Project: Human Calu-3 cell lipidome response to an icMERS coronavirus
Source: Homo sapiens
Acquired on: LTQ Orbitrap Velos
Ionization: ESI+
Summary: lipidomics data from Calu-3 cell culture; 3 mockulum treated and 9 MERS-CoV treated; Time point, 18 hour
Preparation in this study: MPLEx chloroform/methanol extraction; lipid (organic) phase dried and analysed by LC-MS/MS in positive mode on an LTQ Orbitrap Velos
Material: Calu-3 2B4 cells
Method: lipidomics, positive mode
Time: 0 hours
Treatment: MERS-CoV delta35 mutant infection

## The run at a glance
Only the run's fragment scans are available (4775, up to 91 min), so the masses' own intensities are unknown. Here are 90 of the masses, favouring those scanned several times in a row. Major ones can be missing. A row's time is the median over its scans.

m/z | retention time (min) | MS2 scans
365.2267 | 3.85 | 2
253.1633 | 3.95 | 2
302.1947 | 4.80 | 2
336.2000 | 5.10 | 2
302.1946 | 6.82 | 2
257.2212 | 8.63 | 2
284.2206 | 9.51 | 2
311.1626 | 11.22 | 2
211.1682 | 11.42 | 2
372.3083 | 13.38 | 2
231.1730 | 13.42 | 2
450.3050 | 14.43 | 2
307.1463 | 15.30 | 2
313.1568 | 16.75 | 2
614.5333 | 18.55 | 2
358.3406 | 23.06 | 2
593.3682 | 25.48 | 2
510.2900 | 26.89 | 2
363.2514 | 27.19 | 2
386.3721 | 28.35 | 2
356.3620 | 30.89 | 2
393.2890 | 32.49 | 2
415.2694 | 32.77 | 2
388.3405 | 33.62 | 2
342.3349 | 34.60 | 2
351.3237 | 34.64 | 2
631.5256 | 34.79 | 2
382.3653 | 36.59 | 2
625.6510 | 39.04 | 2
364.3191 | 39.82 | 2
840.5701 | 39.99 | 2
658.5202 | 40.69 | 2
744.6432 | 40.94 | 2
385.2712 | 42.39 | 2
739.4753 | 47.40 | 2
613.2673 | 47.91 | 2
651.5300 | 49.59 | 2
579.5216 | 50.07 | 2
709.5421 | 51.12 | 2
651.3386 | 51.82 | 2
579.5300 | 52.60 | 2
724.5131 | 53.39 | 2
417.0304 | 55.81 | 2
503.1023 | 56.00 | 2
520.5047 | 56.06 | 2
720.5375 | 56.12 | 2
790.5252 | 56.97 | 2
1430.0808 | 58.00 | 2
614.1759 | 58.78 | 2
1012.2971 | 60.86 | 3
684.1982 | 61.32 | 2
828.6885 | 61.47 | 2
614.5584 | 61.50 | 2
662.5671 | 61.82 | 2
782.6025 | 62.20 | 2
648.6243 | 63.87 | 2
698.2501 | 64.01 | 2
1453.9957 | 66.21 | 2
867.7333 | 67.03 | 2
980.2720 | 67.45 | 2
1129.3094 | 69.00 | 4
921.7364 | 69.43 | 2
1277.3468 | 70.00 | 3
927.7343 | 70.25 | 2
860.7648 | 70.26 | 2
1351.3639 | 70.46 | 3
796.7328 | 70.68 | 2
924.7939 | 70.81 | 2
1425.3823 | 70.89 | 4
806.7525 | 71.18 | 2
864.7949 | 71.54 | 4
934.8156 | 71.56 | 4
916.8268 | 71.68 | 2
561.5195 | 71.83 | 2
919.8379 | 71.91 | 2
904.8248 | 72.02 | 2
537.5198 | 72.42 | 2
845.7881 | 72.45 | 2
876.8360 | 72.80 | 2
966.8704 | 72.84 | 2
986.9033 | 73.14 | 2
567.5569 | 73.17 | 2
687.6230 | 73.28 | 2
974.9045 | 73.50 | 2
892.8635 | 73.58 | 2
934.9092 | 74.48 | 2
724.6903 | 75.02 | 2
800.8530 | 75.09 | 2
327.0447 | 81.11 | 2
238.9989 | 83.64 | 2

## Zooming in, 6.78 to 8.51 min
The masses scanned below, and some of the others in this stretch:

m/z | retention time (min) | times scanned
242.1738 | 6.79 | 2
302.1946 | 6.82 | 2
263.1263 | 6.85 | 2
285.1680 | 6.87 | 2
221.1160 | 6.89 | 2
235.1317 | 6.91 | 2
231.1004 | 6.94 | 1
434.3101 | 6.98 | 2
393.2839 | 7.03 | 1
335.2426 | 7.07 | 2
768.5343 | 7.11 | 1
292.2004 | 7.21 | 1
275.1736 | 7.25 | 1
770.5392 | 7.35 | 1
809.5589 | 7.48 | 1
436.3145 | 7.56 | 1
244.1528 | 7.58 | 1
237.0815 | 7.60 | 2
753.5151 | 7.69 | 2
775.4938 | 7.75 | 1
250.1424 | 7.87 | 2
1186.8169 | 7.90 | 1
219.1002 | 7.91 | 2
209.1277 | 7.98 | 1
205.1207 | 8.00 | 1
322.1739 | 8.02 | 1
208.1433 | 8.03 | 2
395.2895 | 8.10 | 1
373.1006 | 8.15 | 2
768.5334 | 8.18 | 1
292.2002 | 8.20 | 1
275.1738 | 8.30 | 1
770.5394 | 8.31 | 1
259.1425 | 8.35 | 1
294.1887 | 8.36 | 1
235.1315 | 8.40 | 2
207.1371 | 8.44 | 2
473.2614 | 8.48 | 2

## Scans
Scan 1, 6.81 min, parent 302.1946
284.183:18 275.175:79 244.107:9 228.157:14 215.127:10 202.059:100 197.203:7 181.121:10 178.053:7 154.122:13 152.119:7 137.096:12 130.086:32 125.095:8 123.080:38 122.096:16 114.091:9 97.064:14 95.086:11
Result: Small ions: 130.086 C6H12NO2+, 122.096 C8H12N+, 114.091 C6H12NO+, 95.086 C7H11+. No formula scored well. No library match.

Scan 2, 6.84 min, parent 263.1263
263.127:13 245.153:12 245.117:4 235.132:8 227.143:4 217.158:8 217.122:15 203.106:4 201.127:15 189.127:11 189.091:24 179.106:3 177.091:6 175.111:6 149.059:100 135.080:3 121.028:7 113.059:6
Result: The ion is C15H19O4+.
Annotated peaks: 113.059 C6H9O2+ loss of C9H10O2; 121.028 C7H5O2+ loss of C8H14O2; 149.059 C9H9O2+ loss of C6H10O2; 175.111 C12H15O+ loss of C3H4O3; 177.091 C11H13O2+ loss of C4H6O2; 189.091 C12H13O2+ loss of C3H6O2; 189.127 C13H17O+ loss of C2H2O3; 201.127 C14H17O+ loss of CH2O3; 217.122 C14H17O2+ loss of CH2O2; 235.132 C14H19O3+ loss of CO; 245.117 C15H17O3+ loss of H2O; 263.127 C15H19O4+ precursor

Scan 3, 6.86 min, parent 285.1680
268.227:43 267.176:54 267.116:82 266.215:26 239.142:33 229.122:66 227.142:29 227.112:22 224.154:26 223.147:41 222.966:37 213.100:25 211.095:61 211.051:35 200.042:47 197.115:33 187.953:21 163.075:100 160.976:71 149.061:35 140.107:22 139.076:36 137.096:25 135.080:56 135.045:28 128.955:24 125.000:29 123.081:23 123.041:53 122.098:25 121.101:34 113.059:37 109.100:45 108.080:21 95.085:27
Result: Best ion formula, uncertain: C15H25O5+.

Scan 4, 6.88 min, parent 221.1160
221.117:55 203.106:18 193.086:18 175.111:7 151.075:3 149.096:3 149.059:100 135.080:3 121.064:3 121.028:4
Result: Ion C13H17O3+, likely [M+H]+ of C13H16O3; structure open.
Annotated peaks: 149.059 C9H9O2+ loss of C4H8O; 175.111 C12H15O+ loss of CH2O2; 193.086 C11H13O3+ loss of C2H4; 203.106 C13H15O2+ loss of H2O; 221.117 C13H17O3+ precursor

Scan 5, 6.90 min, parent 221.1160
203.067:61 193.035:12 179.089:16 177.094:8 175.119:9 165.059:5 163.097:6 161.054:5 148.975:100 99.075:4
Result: Best ion formula, uncertain: C13H17O3+. This scan alone may not settle the call. Much of the strong signal is not assigned to this ion.

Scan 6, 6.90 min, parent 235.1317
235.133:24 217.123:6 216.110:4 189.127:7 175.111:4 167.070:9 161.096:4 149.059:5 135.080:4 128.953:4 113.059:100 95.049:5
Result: The ion is C14H19O3+.
Annotated peaks: 95.049 C6H7O+ loss of C8H12O2; 113.059 C6H9O2+ loss of C8H10O; 149.059 C9H9O2+ loss of C5H10O; 167.070 C9H11O3+ loss of C5H8; 175.111 C12H15O+ loss of C2H4O2; 189.127 C13H17O+ loss of CH2O2; 235.133 C14H19O3+ precursor

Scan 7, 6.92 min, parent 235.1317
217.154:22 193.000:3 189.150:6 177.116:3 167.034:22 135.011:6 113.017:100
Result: The ion is C14H19O3+. This scan alone may not settle the call. Much of the strong signal is not assigned to this ion.

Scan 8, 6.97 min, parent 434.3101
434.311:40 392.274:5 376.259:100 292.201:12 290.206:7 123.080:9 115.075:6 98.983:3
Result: Ion C23H40N5O3+, likely [M+H]+ of C23H39N5O3; structure open. This scan alone may not settle the call.
Annotated peaks: 115.075 C6H11O2+; 123.080 C8H11O+; 292.201 C16H26N3O2+ loss of C7H14N2O; 376.259 C21H34N3O3+ loss of C2H6N2; 434.311 C23H40N5O3+ precursor

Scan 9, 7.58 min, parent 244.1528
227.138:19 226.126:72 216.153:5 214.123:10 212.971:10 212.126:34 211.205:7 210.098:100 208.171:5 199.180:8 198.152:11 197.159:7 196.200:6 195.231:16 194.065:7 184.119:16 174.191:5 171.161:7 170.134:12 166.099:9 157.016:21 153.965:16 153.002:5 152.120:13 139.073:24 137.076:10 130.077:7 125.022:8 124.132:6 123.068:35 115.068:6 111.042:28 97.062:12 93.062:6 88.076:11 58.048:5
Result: Best ion formula, uncertain: C12H22NO4+. Much of the strong signal is not assigned to this ion.

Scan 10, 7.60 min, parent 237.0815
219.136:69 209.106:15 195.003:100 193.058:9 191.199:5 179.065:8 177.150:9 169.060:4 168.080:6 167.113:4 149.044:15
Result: Reads as inorganic or metal-containing ion. This scan alone may not settle the call.

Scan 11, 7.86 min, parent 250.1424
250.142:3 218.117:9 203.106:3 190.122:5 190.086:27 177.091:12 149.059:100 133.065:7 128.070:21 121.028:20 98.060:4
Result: The ion is C14H20NO3+.
Annotated peaks: 98.060 C5H8NO+ loss of C9H12O2; 121.028 C7H5O2+ loss of C7H15NO; 128.070 C6H10NO2+ loss of C8H10O; 133.065 C9H9O+ loss of C5H11NO2; 149.059 C9H9O2+ loss of C5H11NO; 177.091 C11H13O2+ loss of C3H7NO; 190.086 C11H12NO2+ loss of C3H8O; 190.122 C12H16NO+ loss of C2H4O2; 218.117 C13H16NO2+ loss of CH4O; 250.142 C14H20NO3+ precursor

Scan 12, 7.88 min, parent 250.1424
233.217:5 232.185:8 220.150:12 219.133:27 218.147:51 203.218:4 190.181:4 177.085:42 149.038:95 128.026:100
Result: The ion is C14H20NO3+. This scan alone may not settle the call. Much of the strong signal is not assigned to this ion.

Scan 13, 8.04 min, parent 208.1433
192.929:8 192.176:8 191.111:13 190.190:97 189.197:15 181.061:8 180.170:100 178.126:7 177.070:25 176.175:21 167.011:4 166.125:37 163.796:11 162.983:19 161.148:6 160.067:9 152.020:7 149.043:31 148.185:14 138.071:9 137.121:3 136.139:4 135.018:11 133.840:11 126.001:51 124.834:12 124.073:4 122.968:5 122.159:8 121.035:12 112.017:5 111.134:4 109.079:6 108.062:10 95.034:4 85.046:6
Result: The ion is C11H18N3O+. This scan alone may not settle the call. Much of the strong signal is not assigned to this ion.

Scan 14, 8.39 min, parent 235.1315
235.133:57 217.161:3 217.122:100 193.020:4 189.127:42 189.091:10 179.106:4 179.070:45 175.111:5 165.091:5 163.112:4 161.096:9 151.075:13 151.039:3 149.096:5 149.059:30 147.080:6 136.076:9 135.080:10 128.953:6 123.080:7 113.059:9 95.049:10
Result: Ion C14H19O3+, likely [M+H]+ of C14H18O3; structure open.
Annotated peaks: 95.049 C6H7O+ loss of C8H12O2; 113.059 C6H9O2+ loss of C8H10O; 123.080 C8H11O+ loss of C6H8O2; 135.080 C9H11O+ loss of C5H8O2; 147.080 C10H11O+ loss of C4H8O2; 149.059 C9H9O2+ loss of C5H10O; 149.096 C10H13O+ loss of C4H6O2; 151.075 C9H11O2+ loss of C5H8O; 161.096 C11H13O+ loss of C3H6O2; 163.112 C11H15O+ loss of C3H4O2; 165.091 C10H13O2+ loss of C4H6O; 175.111 C12H15O+ loss of C2H4O2; 179.070 C10H11O3+ loss of C4H8; 179.106 C11H15O2+ loss of C3H4O; 189.091 C12H13O2+ loss of C2H6O; 189.127 C13H17O+ loss of CH2O2; 217.122 C14H17O2+ loss of H2O; 235.133 C14H19O3+ precursor
Chance of each structure for C14H18O3 [M+H]+: CCOc1ccc(C2(C(=O)O)CC2(C)C)cc1: 6%; 3-(4-ethoxyphenyl)-4-methylpent-2-enoic acid, CCOc1ccc(C(=CC(=O)O)C(C)C)cc1: 4%; none of these: 90%

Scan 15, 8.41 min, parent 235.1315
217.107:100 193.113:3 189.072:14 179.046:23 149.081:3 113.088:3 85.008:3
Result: The ion is C14H19O3+. This scan alone may not settle the call. Much of the strong signal is not assigned to this ion.

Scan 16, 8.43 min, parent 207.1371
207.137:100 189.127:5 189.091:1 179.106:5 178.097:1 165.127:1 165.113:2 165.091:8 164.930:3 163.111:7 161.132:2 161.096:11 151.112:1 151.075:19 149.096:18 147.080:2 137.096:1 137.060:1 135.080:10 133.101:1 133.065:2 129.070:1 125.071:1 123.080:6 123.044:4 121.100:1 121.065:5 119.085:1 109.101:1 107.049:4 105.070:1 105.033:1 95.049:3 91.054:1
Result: The ion is C13H19O2+.
Annotated peaks: 91.054 C7H7+ loss of C6H12O2; 95.049 C6H7O+ loss of C7H12O; 105.033 C7H5O+ loss of C6H14O; 105.070 C8H9+ loss of C5H10O2; 107.049 C7H7O+ loss of C6H12O; 121.065 C8H9O+ loss of C5H10O; 123.044 C7H7O2+ loss of C6H12; 123.080 C8H11O+ loss of C5H8O; 129.070 C10H9+; 133.065 C9H9O+ loss of C4H10O; 133.101 C10H13+ loss of C3H6O2; 135.080 C9H11O+ loss of C4H8O; 137.060 C8H9O2+ loss of C5H10; 137.096 C9H13O+ loss of C4H6O; 147.080 C10H11O+ loss of C3H8O; 149.096 C10H13O+ loss of C3H6O; 151.075 C9H11O2+ loss of C4H8; 151.112 C10H15O+ loss of C3H4O; 161.096 C11H13O+ loss of C2H6O; 161.132 C12H17+ loss of CH2O2; 163.111 C11H15O+ loss of C2H4O; 165.091 C10H13O2+ loss of C3H6; 165.127 C11H17O+ loss of C2H2O; 179.106 C11H15O2+ loss of C2H4; 189.127 C13H17O+ loss of H2O; 207.137 C13H19O2+ precursor

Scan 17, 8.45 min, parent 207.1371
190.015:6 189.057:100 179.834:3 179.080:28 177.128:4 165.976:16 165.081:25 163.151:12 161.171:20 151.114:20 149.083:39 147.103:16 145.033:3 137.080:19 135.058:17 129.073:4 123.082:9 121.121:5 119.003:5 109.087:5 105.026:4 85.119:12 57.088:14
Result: The ion is C13H19O2+. This scan alone may not settle the call. Much of the strong signal is not assigned to this ion.

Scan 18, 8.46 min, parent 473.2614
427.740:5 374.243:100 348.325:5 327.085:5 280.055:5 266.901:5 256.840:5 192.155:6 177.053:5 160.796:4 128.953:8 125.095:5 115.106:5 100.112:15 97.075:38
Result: Small ions: 100.112 C6H14N+, 97.075 C5H9N2+. No formula scored well. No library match.

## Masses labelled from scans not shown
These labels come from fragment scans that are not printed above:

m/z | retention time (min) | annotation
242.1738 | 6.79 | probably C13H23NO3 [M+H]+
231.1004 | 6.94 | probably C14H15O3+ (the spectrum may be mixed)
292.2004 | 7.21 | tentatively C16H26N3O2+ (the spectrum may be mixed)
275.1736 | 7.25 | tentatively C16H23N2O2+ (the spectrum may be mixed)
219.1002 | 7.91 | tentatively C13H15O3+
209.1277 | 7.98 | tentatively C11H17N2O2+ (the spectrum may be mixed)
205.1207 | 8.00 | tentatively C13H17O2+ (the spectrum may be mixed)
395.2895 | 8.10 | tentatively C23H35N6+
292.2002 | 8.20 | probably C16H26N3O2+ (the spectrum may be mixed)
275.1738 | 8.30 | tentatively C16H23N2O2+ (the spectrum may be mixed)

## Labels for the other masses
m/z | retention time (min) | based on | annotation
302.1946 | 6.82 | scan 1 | unlabelled
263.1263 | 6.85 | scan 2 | C15H19O4+
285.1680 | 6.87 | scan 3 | tentatively C15H25O5+
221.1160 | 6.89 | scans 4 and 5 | probably C13H16O3 [M+H]+
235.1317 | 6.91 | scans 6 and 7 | C14H19O3+
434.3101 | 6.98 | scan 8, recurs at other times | probably C23H39N5O3 [M+H]+ (perhaps background, or a peak's tail)
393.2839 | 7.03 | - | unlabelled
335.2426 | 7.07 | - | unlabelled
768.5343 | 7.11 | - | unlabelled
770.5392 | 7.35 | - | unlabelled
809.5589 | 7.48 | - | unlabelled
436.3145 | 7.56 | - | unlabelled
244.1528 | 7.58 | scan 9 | tentatively C12H22NO4+ (the spectrum may be mixed)
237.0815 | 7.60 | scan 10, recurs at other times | probably an inorganic or metal-containing ion (perhaps background, or a peak's tail)
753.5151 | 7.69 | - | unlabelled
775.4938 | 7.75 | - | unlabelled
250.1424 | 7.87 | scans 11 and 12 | C14H20NO3+
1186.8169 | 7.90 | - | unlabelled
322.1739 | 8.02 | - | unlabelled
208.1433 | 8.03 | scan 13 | probably C11H18N3O+ (the spectrum may be mixed)
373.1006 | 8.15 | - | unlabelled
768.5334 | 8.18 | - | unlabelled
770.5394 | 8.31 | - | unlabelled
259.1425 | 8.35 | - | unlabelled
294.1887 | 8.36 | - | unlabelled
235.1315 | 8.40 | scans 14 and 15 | probably C14H18O3 [M+H]+
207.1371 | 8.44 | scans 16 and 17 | C13H19O2+
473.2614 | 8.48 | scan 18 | unlabelled